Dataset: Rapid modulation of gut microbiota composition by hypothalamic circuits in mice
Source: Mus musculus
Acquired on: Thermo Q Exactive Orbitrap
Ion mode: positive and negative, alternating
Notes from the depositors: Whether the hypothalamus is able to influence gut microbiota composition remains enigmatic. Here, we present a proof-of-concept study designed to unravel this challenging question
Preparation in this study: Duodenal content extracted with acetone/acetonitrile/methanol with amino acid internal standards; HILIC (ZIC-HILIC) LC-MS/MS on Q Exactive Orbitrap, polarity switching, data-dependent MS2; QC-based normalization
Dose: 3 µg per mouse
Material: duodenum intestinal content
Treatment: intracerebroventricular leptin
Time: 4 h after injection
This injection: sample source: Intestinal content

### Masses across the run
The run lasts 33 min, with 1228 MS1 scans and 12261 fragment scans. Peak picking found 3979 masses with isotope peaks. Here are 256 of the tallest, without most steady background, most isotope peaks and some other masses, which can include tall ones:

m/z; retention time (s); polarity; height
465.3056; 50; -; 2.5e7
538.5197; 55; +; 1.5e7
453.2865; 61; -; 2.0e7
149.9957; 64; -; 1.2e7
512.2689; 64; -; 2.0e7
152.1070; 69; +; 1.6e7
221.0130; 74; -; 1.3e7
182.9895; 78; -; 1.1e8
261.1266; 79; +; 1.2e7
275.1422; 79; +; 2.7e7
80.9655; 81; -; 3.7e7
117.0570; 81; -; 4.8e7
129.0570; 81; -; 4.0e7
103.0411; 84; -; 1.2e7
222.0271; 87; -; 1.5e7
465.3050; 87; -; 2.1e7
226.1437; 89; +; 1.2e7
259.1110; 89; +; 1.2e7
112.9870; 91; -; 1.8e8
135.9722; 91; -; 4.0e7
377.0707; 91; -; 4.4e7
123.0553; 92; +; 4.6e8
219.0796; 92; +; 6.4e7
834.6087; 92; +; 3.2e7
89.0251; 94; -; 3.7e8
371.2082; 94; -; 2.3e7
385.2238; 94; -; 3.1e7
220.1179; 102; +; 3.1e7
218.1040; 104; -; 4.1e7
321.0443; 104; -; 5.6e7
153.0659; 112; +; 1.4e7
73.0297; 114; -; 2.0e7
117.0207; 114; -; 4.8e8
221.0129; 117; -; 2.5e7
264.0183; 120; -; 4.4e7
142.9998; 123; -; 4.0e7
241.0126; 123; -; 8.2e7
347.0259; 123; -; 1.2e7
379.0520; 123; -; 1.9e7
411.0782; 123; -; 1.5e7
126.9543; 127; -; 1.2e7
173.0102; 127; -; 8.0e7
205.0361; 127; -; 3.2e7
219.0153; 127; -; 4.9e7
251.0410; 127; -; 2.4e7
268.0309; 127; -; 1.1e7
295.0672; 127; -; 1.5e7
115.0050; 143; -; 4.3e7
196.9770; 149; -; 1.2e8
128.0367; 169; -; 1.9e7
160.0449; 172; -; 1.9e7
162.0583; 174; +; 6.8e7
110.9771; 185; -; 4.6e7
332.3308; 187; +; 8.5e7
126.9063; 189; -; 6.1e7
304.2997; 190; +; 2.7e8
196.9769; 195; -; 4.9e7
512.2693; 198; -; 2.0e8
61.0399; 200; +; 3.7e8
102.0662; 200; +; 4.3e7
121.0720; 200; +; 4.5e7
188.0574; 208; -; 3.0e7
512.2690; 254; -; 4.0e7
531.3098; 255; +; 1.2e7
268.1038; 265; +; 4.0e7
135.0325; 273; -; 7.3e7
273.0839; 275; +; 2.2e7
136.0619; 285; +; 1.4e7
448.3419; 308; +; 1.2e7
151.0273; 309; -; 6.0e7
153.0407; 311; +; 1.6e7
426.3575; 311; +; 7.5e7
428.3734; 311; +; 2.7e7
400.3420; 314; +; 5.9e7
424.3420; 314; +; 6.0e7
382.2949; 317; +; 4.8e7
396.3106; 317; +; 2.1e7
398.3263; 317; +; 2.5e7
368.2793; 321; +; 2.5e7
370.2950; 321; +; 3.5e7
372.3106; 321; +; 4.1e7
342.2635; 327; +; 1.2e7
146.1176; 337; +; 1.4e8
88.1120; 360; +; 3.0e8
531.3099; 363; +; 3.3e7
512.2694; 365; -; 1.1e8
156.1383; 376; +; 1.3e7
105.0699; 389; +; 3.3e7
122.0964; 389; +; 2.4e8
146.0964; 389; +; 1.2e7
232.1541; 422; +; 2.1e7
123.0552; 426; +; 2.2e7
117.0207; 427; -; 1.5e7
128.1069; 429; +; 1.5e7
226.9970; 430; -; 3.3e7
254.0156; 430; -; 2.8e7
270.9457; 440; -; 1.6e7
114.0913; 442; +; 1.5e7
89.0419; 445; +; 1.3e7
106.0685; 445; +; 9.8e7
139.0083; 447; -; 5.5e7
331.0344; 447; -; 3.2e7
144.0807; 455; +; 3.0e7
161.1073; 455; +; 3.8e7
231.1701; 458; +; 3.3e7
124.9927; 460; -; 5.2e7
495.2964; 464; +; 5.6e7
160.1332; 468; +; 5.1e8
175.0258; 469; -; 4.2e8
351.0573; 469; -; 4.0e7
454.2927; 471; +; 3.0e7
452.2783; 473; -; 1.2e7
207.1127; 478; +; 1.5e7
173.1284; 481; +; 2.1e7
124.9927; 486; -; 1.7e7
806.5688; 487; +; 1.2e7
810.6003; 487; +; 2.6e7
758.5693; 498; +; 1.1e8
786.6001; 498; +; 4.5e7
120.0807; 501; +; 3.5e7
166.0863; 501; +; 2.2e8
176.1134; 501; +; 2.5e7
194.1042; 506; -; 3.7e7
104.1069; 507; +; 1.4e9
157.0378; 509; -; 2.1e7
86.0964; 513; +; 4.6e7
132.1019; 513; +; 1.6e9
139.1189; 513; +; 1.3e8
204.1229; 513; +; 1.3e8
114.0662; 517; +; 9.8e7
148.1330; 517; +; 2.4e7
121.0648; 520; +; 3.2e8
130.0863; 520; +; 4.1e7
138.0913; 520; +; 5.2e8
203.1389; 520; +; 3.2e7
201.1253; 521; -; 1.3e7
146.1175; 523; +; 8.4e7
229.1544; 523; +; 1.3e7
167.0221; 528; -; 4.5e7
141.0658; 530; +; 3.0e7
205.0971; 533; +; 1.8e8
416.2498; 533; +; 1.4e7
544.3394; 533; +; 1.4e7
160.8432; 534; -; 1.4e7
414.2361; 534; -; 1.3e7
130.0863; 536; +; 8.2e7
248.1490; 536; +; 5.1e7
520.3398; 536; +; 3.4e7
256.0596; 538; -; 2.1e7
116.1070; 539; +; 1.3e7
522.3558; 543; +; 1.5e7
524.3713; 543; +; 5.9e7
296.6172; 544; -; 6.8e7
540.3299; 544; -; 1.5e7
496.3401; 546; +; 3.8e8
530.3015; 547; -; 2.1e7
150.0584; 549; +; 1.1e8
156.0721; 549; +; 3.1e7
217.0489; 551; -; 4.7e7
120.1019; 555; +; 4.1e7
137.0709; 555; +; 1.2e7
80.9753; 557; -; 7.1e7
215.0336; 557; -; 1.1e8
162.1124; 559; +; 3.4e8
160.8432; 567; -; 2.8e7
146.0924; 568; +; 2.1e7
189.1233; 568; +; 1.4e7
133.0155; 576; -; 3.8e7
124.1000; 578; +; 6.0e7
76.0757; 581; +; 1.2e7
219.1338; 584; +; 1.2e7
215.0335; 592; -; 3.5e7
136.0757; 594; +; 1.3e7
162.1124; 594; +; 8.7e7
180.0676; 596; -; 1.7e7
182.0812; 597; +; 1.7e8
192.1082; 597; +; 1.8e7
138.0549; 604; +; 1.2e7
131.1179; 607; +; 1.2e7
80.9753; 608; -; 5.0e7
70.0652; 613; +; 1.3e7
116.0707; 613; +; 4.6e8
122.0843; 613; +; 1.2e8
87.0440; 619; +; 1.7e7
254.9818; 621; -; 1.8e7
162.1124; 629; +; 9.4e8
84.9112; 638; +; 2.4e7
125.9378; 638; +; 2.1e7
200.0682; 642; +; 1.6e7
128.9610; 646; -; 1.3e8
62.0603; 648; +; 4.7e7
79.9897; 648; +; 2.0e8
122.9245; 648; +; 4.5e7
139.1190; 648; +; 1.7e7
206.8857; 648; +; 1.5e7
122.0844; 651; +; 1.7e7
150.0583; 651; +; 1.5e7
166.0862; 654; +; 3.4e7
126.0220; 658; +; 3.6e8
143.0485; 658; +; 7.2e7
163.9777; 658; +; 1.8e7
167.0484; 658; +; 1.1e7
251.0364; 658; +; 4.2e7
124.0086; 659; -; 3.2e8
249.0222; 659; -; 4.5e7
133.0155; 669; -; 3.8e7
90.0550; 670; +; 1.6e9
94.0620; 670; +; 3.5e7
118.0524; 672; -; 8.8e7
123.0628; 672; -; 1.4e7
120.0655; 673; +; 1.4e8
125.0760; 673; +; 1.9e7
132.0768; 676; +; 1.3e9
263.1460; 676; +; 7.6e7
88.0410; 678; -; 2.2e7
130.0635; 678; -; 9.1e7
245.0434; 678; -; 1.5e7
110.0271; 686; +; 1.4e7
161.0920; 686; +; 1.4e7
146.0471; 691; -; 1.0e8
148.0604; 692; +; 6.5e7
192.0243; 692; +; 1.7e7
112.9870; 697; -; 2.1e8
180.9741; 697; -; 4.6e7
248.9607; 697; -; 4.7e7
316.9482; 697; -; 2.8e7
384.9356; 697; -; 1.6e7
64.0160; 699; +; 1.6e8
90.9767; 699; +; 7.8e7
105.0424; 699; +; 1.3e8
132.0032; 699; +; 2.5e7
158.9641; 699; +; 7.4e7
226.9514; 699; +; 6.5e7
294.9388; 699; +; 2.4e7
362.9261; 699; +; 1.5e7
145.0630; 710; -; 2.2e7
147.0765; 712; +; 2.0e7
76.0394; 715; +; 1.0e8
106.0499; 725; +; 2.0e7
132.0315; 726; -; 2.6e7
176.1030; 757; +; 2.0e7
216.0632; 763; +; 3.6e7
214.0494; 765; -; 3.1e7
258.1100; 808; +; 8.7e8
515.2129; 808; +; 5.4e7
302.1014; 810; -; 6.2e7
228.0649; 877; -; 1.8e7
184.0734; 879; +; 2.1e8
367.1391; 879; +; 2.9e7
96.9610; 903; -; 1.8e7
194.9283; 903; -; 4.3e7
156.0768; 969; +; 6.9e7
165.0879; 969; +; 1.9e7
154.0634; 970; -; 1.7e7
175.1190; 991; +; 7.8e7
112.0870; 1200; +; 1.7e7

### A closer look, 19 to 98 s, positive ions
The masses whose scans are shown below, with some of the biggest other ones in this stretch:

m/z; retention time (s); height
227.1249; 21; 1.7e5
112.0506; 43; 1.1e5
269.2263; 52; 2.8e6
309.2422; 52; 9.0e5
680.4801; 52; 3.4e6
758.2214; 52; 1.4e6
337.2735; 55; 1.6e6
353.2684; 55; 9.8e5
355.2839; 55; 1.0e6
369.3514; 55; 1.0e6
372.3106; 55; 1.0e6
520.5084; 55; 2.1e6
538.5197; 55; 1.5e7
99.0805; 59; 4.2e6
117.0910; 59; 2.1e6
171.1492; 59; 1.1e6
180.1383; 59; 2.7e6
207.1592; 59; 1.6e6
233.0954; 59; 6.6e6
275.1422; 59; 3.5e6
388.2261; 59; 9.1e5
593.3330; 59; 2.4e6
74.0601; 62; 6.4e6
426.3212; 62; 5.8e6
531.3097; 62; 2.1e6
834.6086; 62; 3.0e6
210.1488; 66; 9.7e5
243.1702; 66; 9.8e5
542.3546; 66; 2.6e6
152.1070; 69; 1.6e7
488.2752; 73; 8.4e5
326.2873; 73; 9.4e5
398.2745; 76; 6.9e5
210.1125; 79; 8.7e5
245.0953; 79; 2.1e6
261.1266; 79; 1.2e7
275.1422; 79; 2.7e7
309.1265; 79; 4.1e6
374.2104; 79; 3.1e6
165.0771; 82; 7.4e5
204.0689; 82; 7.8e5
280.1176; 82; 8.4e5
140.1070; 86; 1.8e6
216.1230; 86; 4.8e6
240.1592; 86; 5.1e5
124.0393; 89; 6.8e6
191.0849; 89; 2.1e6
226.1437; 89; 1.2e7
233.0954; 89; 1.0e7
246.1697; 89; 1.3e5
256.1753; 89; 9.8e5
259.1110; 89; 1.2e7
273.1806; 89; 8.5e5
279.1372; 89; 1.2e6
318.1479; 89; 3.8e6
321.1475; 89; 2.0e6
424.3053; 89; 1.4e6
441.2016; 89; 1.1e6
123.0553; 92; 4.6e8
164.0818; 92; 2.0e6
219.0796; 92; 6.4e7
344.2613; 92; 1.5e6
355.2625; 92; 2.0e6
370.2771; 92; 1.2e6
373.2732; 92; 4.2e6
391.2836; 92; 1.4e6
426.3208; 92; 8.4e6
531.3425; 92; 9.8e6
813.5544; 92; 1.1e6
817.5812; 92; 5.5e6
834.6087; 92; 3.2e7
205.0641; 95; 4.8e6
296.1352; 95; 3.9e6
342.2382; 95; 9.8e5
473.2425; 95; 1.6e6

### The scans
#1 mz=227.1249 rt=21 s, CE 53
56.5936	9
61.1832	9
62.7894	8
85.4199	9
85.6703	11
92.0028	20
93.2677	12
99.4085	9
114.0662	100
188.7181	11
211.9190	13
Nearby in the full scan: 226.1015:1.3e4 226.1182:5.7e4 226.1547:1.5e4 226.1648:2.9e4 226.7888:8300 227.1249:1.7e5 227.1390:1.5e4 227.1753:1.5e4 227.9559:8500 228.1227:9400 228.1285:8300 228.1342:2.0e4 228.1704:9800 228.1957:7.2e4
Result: Ion formula C8H15N6O2+; adduct and structure open. A better scan would help confirm this. Estimated probability 0.96.
Assigned peaks: 114.0662 C4H8N3O+

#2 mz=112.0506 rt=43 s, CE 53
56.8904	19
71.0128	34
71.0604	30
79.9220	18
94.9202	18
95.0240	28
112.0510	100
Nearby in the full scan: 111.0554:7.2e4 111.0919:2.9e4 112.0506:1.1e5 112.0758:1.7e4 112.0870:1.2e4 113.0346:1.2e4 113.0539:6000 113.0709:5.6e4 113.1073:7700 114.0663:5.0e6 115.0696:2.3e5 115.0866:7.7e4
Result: Ion formula C4H6N3O+; adduct and structure open. This ion alone may not settle the call.

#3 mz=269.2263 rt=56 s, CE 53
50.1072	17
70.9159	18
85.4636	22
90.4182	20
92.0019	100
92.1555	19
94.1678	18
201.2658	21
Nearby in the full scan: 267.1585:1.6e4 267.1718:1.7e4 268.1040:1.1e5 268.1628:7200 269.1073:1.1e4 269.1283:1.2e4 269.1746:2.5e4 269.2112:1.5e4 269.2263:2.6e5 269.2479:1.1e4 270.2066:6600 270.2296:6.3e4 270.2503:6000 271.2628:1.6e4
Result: Ion formula probably C20H29+. A better scan would help confirm this. Some main peaks are unassigned, so the spectrum may be mixed.

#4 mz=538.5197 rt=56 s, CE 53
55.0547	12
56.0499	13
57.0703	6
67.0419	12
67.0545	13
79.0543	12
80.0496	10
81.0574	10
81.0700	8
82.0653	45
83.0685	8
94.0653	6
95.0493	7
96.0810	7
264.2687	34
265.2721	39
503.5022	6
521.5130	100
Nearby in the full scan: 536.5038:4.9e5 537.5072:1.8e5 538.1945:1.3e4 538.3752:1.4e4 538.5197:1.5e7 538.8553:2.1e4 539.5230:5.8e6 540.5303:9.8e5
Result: Ion formula C34H68NO3+; adduct and structure open. Estimated probability 0.99.
Assigned peaks: 55.0547 C4H7+; 56.0499 C3H6N+; 57.0703 C4H9+; 67.0545 C5H7+; 79.0543 C6H7+; 80.0496 C5H6N+; 81.0700 C6H9+; 82.0653 C5H8N+; 94.0653 C6H8N+; 95.0493 C6H7O+; 96.0810 C6H10N+; 264.2687 C18H34N+

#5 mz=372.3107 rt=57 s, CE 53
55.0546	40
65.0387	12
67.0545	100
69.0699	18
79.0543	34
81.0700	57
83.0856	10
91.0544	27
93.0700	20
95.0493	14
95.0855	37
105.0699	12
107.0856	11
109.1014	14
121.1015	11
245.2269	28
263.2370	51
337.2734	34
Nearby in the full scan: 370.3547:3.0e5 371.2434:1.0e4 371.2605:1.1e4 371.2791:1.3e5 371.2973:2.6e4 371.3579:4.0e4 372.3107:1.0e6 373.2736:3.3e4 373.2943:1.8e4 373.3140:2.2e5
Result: Tentatively the lipid MG 18:2 (C21H38O4, [M+NH4]+). Estimated probability 0.51.
Assigned peaks: 55.0546 C4H7+; 65.0387 C5H5+; 67.0545 C5H7+; 69.0699 C5H9+; 79.0543 C6H7+; 81.0700 C6H9+; 83.0856 C6H11+; 91.0544 C7H7+; 93.0700 C7H9+; 95.0493 C6H7O+; 95.0855 C7H11+; 105.0699 C8H9+; 107.0856 C8H11+; 109.1014 C8H13+; 121.1015 C9H13+; 245.2269 C18H29+; 263.2370 C18H31O+; 337.2734 C21H37O3+

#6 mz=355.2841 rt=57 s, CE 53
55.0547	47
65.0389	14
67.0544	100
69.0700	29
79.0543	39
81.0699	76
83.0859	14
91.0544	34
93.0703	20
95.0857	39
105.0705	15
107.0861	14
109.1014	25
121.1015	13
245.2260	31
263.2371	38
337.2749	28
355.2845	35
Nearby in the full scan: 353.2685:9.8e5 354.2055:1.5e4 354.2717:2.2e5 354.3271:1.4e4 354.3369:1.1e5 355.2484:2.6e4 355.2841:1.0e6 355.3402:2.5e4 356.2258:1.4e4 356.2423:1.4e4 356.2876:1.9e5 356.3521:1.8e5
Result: Comes out with scan 5, and the two masses fit one molecule, C21H38O4, as [M+NH4]+ there and [M+H]+ here. So this ion is probably C21H39O4+.
Assigned peaks: 55.0547 C4H7+; 65.0389 C5H5+; 67.0544 C5H7+; 69.0700 C5H9+; 79.0543 C6H7+; 81.0699 C6H9+; 83.0859 C6H11+; 91.0544 C7H7+; 93.0703 C7H9+; 95.0857 C7H11+; 105.0705 C8H9+; 107.0861 C8H11+; 109.1014 C8H13+; 121.1015 C9H13+; 245.2260 C18H29+; 263.2371 C18H31O+; 337.2749 C21H37O3+; 355.2845 precursor

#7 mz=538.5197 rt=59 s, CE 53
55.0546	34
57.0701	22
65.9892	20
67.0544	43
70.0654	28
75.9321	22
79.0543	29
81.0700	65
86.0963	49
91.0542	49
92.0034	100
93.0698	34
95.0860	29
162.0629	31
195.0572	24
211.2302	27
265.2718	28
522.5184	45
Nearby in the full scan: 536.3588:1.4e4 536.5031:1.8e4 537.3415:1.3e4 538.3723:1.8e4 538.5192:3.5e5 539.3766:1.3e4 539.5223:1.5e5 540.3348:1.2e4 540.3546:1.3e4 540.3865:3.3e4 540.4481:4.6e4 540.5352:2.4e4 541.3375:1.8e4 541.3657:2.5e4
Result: Ion formula C34H68NO3+; adduct and structure open. A better scan would help confirm this. Estimated probability 0.97.
Assigned peaks: 55.0546 C4H7+; 57.0701 C4H9+; 67.0544 C5H7+; 70.0654 C4H8N+; 79.0543 C6H7+; 81.0700 C6H9+; 86.0963 C5H12N+; 91.0542 C7H7+; 93.0698 C7H9+; 95.0860 C7H11+

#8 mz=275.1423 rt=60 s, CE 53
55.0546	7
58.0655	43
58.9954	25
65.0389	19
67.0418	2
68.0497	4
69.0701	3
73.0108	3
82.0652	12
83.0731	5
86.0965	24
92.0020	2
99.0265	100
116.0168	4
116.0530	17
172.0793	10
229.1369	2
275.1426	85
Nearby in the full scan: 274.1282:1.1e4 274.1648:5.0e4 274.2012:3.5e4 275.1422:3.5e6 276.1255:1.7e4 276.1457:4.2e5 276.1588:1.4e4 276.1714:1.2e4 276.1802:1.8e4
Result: C12H23N2O3S+; most likely C12H22N2O3S as [M+H]+. No structure assigned. Estimated probability 0.87.
Ranked candidates for C12H22N2O3S [M+H]+: 0.12 CCC(C)C(NC(=O)C1CSC(C)(C)N1)C(=O)O (in silico); 0.06 CC(C)CC(NC(=O)C1CSC(C)(C)N1)C(=O)O (in silico); 0.82 none of these
Assigned peaks: 55.0546 C4H7+; 58.0655 C3H8N+; 58.9954 C2H3S+; 65.0389 C5H5+; 68.0497 C4H6N+; 82.0652 C5H8N+; 86.0965 C5H12N+; 99.0265 C5H7S+; 116.0530 C5H10NS+; 172.0793 C8H14NOS+; 275.1426 precursor

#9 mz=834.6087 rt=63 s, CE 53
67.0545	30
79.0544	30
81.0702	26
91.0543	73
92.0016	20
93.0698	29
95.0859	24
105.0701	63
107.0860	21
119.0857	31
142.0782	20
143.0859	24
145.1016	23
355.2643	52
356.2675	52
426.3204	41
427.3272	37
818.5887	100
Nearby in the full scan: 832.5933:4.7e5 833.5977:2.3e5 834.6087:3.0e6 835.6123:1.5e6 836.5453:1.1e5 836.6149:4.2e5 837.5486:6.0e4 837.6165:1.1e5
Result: Ion formula C48H84NO10+; adduct and structure open. This ion alone may not settle the call. Estimated probability 0.96.
Assigned peaks: 67.0545 C5H7+; 79.0544 C6H7+; 81.0702 C6H9+; 91.0543 C7H7+; 93.0698 C7H9+; 95.0859 C7H11+; 105.0701 C8H9+; 107.0860 C8H11+; 119.0857 C9H11+; 142.0782 C11H10+•; 143.0859 C11H11+; 145.1016 C11H13+; 355.2643 C24H35O2+

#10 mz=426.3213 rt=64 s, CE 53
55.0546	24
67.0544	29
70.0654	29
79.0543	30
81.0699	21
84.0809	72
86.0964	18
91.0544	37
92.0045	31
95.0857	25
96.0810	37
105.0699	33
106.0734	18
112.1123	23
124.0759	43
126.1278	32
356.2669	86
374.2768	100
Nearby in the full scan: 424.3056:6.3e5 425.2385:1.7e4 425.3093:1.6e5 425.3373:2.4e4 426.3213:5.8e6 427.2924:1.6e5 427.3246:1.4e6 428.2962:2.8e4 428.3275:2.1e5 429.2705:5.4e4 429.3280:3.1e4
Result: Ion formula C24H44NO5+; adduct and structure open. A better scan would help confirm this. Estimated probability 0.98.
Assigned peaks: 55.0546 C4H7+; 67.0544 C5H7+; 79.0543 C6H7+; 81.0699 C6H9+; 91.0544 C7H7+; 95.0857 C7H11+; 105.0699 C8H9+

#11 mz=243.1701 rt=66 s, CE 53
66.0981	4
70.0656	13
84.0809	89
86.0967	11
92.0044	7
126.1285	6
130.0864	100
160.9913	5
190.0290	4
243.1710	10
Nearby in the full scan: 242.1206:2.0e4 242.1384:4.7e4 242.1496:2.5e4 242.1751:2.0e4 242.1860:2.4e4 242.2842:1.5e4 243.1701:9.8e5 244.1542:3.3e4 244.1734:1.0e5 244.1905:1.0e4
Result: C12H23N2O3+; most likely C12H22N2O3 as [M+H]+. No structure assigned. Estimated probability 0.83.
Assigned peaks: 70.0656 C4H8N+; 84.0809 C5H10N+; 86.0967 C5H12N+; 126.1285 C8H16N+; 130.0864 C6H12NO2+; 243.1710 precursor

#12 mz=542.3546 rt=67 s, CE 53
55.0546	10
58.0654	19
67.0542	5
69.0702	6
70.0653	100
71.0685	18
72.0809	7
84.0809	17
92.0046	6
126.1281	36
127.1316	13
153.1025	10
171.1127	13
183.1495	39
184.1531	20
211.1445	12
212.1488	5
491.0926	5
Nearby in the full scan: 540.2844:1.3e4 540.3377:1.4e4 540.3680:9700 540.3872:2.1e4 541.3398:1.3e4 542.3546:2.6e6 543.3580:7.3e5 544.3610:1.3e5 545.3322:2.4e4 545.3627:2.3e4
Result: C26H48N5O7+; most likely C26H47N5O7 as [M+H]+. No structure assigned. Estimated probability 0.73.
Assigned peaks: 55.0546 C4H7+; 58.0654 C3H8N+; 67.0542 C5H7+; 69.0702 C5H9+; 70.0653 C4H8N+; 72.0809 C4H10N+; 84.0809 C5H10N+; 126.1281 C8H16N+; 153.1025 C8H13N2O+; 171.1127 C8H15N2O2+; 183.1495 C10H19N2O+; 211.1445 C11H19N2O2+

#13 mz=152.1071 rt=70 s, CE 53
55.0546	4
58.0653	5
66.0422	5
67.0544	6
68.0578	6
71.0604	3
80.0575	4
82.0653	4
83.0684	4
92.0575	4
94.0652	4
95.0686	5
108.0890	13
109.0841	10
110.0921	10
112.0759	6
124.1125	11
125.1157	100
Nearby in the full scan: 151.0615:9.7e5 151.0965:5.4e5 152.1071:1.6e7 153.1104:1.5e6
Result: Ion formula C9H14NO+; adduct and structure open. A better scan would help confirm this. Some main peaks are unassigned, so the spectrum may be mixed.

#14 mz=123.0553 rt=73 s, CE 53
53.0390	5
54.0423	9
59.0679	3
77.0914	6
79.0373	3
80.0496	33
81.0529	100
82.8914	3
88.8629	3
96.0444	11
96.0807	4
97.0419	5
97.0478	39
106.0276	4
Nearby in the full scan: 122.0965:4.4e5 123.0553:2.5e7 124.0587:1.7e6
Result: Ion formula C6H7N2O+; adduct and structure open. Some main peaks are unassigned, so the spectrum may be mixed.

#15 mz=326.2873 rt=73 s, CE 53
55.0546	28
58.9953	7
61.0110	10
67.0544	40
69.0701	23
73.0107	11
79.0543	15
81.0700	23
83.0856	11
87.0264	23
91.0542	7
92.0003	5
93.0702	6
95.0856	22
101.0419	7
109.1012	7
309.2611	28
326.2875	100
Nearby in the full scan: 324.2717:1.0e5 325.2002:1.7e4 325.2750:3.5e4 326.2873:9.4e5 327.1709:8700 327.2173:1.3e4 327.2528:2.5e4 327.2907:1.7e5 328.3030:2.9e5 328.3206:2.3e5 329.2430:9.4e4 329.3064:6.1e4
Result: Ion formula C20H40NS+; adduct and structure open. Estimated probability 0.98.
Assigned peaks: 55.0546 C4H7+; 58.9953 C2H3S+; 61.0110 C2H5S+; 67.0544 C5H7+; 69.0701 C5H9+; 73.0107 C3H5S+; 79.0543 C6H7+; 81.0700 C6H9+; 83.0856 C6H11+; 87.0264 C4H7S+; 91.0542 C7H7+; 93.0702 C7H9+; 95.0856 C7H11+; 101.0419 C5H9S+; 109.1012 C8H13+; 309.2611 C20H37S+; 326.2875 precursor

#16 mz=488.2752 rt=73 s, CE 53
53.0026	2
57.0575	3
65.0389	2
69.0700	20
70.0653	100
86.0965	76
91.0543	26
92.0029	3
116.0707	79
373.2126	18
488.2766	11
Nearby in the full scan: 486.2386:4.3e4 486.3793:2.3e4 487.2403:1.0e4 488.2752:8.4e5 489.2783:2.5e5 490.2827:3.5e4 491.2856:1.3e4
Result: C26H38N3O6+; most likely C26H37N3O6 as [M+H]+. No structure assigned. Estimated probability 0.80.
Ranked candidates for C26H37N3O6 [M+H]+: 0.09 CCC(C)C(NC(=O)C(=O)Cc1ccccc1)C(=O)NC(C(=O)N1CCCC1C(=O)O)C(C)CC (in silico); 0.03 CCC(C)C(NC(=O)C(CC(C)C)NC(=O)C(=O)Cc1ccccc1)C(=O)N1CCCC1C(=O)O (in silico); 0.88 none of these
Assigned peaks: 69.0700 C5H9+; 70.0653 C4H8N+; 86.0965 C5H12N+; 91.0543 C7H7+; 116.0707 C5H10NO2+; 373.2126 C21H29N2O4+; 488.2766 precursor

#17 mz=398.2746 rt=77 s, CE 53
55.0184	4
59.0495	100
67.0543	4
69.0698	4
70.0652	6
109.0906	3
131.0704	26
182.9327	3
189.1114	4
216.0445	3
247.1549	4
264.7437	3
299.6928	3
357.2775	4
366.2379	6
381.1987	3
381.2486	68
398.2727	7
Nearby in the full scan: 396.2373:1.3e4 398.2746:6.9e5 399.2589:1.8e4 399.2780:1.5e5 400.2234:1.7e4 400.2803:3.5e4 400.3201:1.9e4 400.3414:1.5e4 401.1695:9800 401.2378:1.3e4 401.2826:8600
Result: Ion formula probably C18H40NO8+. Estimated probability 0.79.
Assigned peaks: 55.0184 C3H3O+; 59.0495 C3H7O+; 67.0543 C5H7+; 131.0704 C6H11O3+; 381.2486 C18H37O8+; 398.2727 precursor

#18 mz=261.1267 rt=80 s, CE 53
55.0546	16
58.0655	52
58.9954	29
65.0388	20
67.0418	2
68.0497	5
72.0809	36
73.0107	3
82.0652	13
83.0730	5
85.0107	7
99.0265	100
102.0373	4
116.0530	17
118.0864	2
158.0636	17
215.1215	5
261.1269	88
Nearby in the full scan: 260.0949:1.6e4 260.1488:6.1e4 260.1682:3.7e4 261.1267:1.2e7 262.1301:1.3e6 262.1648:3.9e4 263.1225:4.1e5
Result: C11H21N2O3S+; most likely C11H20N2O3S as [M+H]+. No structure assigned. Estimated probability 0.86. Class: Carboxylic acids and derivatives.
Ranked candidates for C11H20N2O3S [M+H]+: 0.19 CC(C)C(NC(=O)C1CSC(C)(C)N1)C(=O)O (in silico); 0.81 none of these
Assigned peaks: 55.0546 C4H7+; 58.0655 C3H8N+; 58.9954 C2H3S+; 65.0388 C5H5+; 68.0497 C4H6N+; 72.0809 C4H10N+; 82.0652 C5H8N+; 85.0107 C4H5S+; 99.0265 C5H7S+; 116.0530 C5H10NS+; 158.0636 C7H12NOS+; 215.1215 C10H19N2OS+; 261.1269 precursor

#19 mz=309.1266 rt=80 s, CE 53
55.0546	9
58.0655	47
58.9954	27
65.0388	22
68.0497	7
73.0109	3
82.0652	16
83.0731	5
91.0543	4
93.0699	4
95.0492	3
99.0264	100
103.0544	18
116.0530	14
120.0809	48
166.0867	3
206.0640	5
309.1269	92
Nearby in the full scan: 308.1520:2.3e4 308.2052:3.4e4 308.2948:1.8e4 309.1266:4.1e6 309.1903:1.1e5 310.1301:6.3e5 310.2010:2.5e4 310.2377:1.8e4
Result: C15H21N2O3S+; most likely C15H20N2O3S as [M+H]+. No structure assigned. Estimated probability 0.84. Class: Carboxylic acids and derivatives.
Ranked candidates for C15H20N2O3S [M+H]+: 0.20 CC1(C)NC(C(=O)NC(Cc2ccccc2)C(=O)O)CS1 (in silico); 0.80 none of these
Assigned peaks: 55.0546 C4H7+; 58.0655 C3H8N+; 58.9954 C2H3S+; 65.0388 C5H5+; 68.0497 C4H6N+; 82.0652 C5H8N+; 91.0543 C7H7+; 99.0264 C5H7S+; 103.0544 C8H7+; 116.0530 C5H10NS+; 120.0809 C8H10N+; 206.0640 C11H12NOS+; 309.1269 precursor

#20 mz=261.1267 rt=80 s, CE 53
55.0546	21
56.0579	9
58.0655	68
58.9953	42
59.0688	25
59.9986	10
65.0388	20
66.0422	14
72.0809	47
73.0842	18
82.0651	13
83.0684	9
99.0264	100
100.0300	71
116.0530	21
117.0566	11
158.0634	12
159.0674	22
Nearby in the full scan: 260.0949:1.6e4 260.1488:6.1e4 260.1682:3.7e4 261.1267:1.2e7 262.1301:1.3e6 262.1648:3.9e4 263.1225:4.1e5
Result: C11H21N2O3S+; most likely C11H20N2O3S as [M+H]+. No structure assigned. Estimated probability 0.81. Class: Carboxylic acids and derivatives.
Ranked candidates for C11H20N2O3S [M+H]+: 0.19 CC(C)C(NC(=O)C1CSC(C)(C)N1)C(=O)O (in silico); 0.81 none of these
Assigned peaks: 55.0546 C4H7+; 58.0655 C3H8N+; 58.9953 C2H3S+; 65.0388 C5H5+; 72.0809 C4H10N+; 82.0651 C5H8N+; 99.0264 C5H7S+; 116.0530 C5H10NS+; 117.0566 C8H7N+•; 158.0634 C7H12NOS+

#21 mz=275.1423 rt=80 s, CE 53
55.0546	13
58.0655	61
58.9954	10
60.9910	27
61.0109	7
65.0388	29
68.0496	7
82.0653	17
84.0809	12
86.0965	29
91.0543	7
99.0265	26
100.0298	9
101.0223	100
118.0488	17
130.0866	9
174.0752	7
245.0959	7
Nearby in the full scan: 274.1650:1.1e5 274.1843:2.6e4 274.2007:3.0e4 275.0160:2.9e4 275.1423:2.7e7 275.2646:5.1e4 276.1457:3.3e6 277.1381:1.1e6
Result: C12H23N2O3S+; most likely C12H22N2O3S as [M+H]+. No structure assigned. Estimated probability 0.81. Class: Carboxylic acids and derivatives. A better scan would help confirm this.
Ranked candidates for C12H22N2O3S [M+H]+: 0.10 CCC(C)C(NC(=O)C1CSC(C)(C)N1)C(=O)O (in silico); 0.05 CC(C)CC(NC(=O)C1CSC(C)(C)N1)C(=O)O (in silico); 0.85 none of these
Assigned peaks: 55.0546 C4H7+; 58.0655 C3H8N+; 58.9954 C2H3S+; 61.0109 C2H5S+; 65.0388 C5H5+; 68.0496 C4H6N+; 82.0653 C5H8N+; 84.0809 C5H10N+; 86.0965 C5H12N+; 91.0543 C7H7+; 99.0265 C5H7S+; 130.0866 C6H12NO2+; 245.0959 C10H17N2O3S+

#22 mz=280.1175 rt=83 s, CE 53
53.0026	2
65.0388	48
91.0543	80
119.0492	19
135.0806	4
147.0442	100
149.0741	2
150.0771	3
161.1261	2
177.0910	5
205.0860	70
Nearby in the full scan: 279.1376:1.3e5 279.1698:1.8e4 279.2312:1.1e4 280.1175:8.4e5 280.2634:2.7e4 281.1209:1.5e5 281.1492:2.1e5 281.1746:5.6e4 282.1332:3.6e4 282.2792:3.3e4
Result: Ion formula probably C14H18NO5+. This ion alone may not settle the call. Estimated probability 0.52.
Assigned peaks: 65.0388 C5H5+; 91.0543 C7H7+; 119.0492 C8H7O+; 135.0806 C9H11O+; 147.0442 C9H7O2+; 177.0910 C11H13O2+; 205.0860 C12H13O3+

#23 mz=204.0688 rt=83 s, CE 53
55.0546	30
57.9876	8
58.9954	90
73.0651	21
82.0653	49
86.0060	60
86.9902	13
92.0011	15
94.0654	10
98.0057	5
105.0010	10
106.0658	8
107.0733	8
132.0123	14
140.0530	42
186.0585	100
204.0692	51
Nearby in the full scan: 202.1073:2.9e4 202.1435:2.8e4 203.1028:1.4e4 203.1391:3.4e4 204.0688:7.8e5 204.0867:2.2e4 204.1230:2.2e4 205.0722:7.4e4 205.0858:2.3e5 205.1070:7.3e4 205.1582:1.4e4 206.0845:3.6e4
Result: Ion formula C8H14NO3S+; adduct and structure open. Estimated probability 0.99. Class: Carboxylic acids and derivatives.
Assigned peaks: 55.0546 C4H7+; 58.9954 C2H3S+; 73.0651 C4H9O+; 82.0653 C5H8N+; 86.0060 C3H4NS+; 86.9902 C3H3OS+; 94.0654 C6H8N+; 98.0057 C4H4NS+; 105.0010 C3H5O2S+; 106.0658 C7H8N+; 132.0123 C4H6NO2S+; 140.0530 C7H10NS+; 186.0585 C8H12NO2S+; 204.0692 precursor

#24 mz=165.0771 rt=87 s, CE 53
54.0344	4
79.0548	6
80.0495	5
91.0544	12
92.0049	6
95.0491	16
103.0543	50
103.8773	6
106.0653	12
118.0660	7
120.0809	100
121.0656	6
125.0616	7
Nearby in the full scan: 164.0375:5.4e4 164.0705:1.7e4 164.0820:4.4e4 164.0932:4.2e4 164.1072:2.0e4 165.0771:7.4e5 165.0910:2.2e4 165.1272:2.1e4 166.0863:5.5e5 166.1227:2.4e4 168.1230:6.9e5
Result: Ion formula probably C7H9N4O+. A better scan would help confirm this. Some main peaks are unassigned, so the spectrum may be mixed.

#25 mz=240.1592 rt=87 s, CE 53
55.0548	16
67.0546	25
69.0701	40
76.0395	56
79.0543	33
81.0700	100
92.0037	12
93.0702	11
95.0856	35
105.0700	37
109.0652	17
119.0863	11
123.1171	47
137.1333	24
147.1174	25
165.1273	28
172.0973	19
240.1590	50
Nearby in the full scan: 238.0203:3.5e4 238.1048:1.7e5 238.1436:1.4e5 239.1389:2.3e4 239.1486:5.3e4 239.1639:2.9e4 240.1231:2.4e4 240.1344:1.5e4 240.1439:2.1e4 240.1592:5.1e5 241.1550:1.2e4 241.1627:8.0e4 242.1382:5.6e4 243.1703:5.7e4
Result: C13H22NO3+; most likely C13H21NO3 as [M+H]+. No structure assigned. Estimated probability 0.73.
Ranked candidates for C13H21NO3 [M+H]+: 0.10 CC(C)=CCCC(C)=CCC(=O)NCC(=O)O (in silico); 0.04 C=C(C)C(CC=C(C)C)CC(=O)NCC(=O)O (in silico); 0.86 none of these
Assigned peaks: 55.0548 C4H7+; 67.0546 C5H7+; 69.0701 C5H9+; 76.0395 C2H6NO2+; 79.0543 C6H7+; 81.0700 C6H9+; 93.0702 C7H9+; 95.0856 C7H11+; 105.0700 C8H9+; 109.0652 C7H9O+; 119.0863 C9H11+; 123.1171 C9H15+; 137.1333 C10H17+; 147.1174 C11H15+; 165.1273 C11H17O+; 172.0973 C8H14NO3+; 240.1590 precursor

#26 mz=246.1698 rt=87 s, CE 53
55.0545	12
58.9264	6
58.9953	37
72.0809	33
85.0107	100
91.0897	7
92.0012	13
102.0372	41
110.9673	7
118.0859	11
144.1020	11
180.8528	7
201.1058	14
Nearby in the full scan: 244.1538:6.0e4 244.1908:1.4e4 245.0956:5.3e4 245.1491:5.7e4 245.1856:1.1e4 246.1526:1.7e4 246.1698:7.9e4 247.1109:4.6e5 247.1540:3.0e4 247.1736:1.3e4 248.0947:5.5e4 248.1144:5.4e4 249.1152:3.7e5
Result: Ion formula probably C12H24NO4+. This ion alone may not settle the call. Some main peaks are unassigned, so the spectrum may be mixed.

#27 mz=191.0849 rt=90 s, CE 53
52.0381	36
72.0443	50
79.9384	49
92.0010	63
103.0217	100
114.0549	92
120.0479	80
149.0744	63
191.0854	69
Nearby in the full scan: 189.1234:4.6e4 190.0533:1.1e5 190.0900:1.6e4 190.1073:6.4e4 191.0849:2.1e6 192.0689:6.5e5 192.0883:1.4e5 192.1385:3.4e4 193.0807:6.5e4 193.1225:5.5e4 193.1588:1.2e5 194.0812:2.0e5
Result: Ion formula probably C7H15N2O2S+. Estimated probability 0.71.
Assigned peaks: 72.0443 C3H6NO+; 103.0217 C4H7OS+; 114.0549 C5H8NO2+; 120.0479 C4H10NOS+; 149.0744 C5H13N2OS+; 191.0854 precursor

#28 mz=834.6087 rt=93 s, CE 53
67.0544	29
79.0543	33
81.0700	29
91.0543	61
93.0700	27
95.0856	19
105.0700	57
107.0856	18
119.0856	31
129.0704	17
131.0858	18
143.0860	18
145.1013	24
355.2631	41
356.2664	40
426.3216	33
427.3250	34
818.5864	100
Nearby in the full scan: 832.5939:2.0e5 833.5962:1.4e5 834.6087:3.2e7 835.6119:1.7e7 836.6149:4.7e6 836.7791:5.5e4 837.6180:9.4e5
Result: Ion formula C48H84NO10+; adduct and structure open. This ion alone may not settle the call. Estimated probability 0.97.
Assigned peaks: 67.0544 C5H7+; 79.0543 C6H7+; 81.0700 C6H9+; 91.0543 C7H7+; 93.0700 C7H9+; 95.0856 C7H11+; 105.0700 C8H9+; 107.0856 C8H11+; 119.0856 C9H11+; 129.0704 C10H9+; 131.0858 C10H11+; 143.0860 C11H11+; 145.1013 C11H13+; 355.2631 C24H35O2+; 426.3216 C24H44NO5+; 427.3250 C31H41N+•

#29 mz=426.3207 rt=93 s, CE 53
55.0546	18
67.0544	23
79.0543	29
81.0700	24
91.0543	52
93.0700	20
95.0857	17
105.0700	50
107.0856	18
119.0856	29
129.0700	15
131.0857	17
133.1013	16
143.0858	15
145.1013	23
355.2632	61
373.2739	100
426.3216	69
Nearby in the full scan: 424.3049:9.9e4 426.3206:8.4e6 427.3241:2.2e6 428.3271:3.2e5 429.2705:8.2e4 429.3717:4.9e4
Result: Appears at about the same time as scan 28, which has this ion among its fragments, so it may be a piece formed before the scan. Going by this scan only: [M+NH4]+, C24H40O5, CC(CCC(=O)O)C1CCC2C3C(O)CC4CC(O)CCC4(C)C3CC(O)C12C, cholic acid [level 2] Regioisomers cannot be ruled out by MS2.
Assigned peaks: 55.0546 C4H7+; 67.0544 C5H7+; 79.0543 C6H7+; 81.0700 C6H9+; 91.0543 C7H7+; 93.0700 C7H9+; 95.0857 C7H11+; 105.0700 C8H9+; 107.0856 C8H11+; 119.0856 C9H11+; 131.0857 C10H11+; 133.1013 C10H13+; 143.0858 C11H11+; 145.1013 C11H13+; 355.2632 C24H35O2+; 373.2739 C24H37O3+; 426.3216 precursor

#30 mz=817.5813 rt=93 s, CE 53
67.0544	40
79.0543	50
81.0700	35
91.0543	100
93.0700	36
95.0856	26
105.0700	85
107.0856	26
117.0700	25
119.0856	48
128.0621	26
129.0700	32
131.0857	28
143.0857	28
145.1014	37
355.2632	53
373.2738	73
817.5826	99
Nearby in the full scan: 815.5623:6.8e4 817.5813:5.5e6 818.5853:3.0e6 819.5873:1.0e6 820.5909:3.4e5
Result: Elutes with scan 29, and the two masses fit one molecule, C24H40O5, as [M+NH4]+ there and [2M+H]+ here. So this ion is probably C48H81O10+.
Assigned peaks: 67.0544 C5H7+; 79.0543 C6H7+; 81.0700 C6H9+; 91.0543 C7H7+; 93.0700 C7H9+; 95.0856 C7H11+; 105.0700 C8H9+; 107.0856 C8H11+; 117.0700 C9H9+; 119.0856 C9H11+; 128.0621 C10H8+•; 129.0700 C10H9+; 131.0857 C10H11+; 143.0857 C11H11+; 145.1014 C11H13+; 355.2632 C24H35O2+; 373.2738 C24H37O3+; 817.5826 precursor

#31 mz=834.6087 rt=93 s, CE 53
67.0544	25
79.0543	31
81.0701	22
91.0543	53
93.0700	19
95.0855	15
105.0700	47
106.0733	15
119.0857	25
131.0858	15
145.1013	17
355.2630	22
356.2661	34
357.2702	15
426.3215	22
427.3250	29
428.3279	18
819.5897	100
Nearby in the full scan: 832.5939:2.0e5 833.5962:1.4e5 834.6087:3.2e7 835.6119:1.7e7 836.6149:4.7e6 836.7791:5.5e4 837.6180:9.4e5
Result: Elutes with scan 29, and together they fit one molecule, C24H40O5, as [M+NH4]+ there and [2M+NH4]+ here. That would make the ion C48H84NO10+.
Assigned peaks: 67.0544 C5H7+; 79.0543 C6H7+; 81.0701 C6H9+; 91.0543 C7H7+; 93.0700 C7H9+; 95.0855 C7H11+; 105.0700 C8H9+; 119.0857 C9H11+; 131.0858 C10H11+; 145.1013 C11H13+; 355.2630 C24H35O2+; 426.3215 C24H44NO5+; 427.3250 C31H41N+•; 428.3279 C28H44O3+•

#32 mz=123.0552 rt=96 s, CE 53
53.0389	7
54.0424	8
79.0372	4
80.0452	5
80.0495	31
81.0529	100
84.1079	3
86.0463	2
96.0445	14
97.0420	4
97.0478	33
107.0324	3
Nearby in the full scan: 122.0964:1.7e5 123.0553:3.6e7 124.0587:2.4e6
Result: Ion formula C6H7N2O+; adduct and structure open. Some main peaks are unassigned, so the spectrum may be mixed.

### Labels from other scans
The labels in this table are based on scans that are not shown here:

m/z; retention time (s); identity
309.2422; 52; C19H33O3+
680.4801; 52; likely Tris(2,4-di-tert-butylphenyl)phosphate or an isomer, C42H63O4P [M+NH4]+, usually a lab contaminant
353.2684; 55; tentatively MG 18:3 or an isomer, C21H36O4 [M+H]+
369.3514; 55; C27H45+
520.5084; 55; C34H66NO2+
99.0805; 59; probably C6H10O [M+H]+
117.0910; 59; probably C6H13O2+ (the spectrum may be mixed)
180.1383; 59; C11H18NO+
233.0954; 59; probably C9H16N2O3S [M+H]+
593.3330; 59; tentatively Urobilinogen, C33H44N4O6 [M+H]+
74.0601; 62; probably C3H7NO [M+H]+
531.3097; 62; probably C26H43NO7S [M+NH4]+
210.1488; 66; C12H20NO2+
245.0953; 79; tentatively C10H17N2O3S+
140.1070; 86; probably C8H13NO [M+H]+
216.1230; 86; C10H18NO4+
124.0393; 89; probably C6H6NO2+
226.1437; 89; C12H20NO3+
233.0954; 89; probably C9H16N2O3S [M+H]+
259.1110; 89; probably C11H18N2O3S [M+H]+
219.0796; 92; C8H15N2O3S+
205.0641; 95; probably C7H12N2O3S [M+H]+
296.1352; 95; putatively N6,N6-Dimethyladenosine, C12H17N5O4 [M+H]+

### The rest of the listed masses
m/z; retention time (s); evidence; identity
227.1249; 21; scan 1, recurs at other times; probably C8H15N6O2+ (perhaps background, or a peak's tail)
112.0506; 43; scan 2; probably C4H6N3O+
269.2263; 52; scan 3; tentatively C20H29+ (the spectrum may be mixed)
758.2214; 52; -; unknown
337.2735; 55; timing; probably [M+H-H2O]+ of the molecule that gives 372.3106 (tentatively MG 18:2)
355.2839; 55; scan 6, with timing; probably [M+H]+ of the molecule that gives 372.3106 (tentatively MG 18:2)
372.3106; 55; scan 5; tentatively MG 18:2, C21H38O4 [M+NH4]+
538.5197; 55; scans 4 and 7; C34H68NO3+
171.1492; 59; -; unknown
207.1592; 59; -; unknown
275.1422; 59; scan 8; probably C12H22N2O3S [M+H]+
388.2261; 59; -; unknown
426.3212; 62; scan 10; probably C24H44NO5+
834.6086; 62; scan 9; probably C48H84NO10+
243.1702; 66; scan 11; probably C12H22N2O3 [M+H]+
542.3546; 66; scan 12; probably C26H47N5O7 [M+H]+
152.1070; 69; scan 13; probably C9H14NO+ (the spectrum may be mixed)
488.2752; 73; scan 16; probably C26H37N3O6 [M+H]+
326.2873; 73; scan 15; C20H40NS+
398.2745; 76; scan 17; tentatively C18H40NO8+
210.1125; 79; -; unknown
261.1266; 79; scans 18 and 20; probably C11H20N2O3S [M+H]+
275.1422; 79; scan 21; probably C12H22N2O3S [M+H]+
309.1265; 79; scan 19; probably C15H20N2O3S [M+H]+
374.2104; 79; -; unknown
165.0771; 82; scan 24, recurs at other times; tentatively C7H9N4O+ (the spectrum may be mixed) (perhaps background, or a peak's tail)
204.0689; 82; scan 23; C8H14NO3S+
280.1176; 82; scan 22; tentatively C14H18NO5+
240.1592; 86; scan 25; probably C13H21NO3 [M+H]+
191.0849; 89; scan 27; tentatively C7H15N2O2S+
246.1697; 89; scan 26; tentatively C12H24NO4+ (the spectrum may be mixed)
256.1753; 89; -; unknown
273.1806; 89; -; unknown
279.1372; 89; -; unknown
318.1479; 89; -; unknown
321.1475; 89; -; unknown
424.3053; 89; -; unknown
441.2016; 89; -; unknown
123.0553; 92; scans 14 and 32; probably C6H7N2O+ (the spectrum may be mixed)
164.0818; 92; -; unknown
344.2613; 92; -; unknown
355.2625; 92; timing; probably an in-source fragment of the molecule that gives 426.3208 (putatively cholic acid)
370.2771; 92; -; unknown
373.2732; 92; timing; probably [M+H-2H2O]+ of the molecule that gives 426.3208 (putatively cholic acid)
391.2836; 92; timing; probably [M+H-H2O]+ of the molecule that gives 426.3208 (putatively cholic acid)
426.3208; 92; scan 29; putatively cholic acid, C24H40O5 [M+NH4]+
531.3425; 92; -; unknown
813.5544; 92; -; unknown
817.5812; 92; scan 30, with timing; probably [2M+H]+ of the molecule that gives 426.3208 (putatively cholic acid)
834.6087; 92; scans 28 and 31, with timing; probably [2M+NH4]+ of the molecule that gives 426.3208 (putatively cholic acid)
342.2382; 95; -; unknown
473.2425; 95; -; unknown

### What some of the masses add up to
- At 55 s, 3 masses probably come from one molecule, tentatively MG 18:2 (C21H38O4): 372.3106 [M+NH4]+, 355.2839 [M+H]+ and 337.2735 [M+H-H2O]+.
- At 92 s, 6 masses probably come from one molecule, putatively cholic acid (C24H40O5): 426.3208 [M+NH4]+, 391.2836 [M+H-H2O]+, 373.2732 [M+H-2H2O]+, 817.5812 [2M+H]+, 834.6087 [2M+NH4]+ and 355.2625 fragment.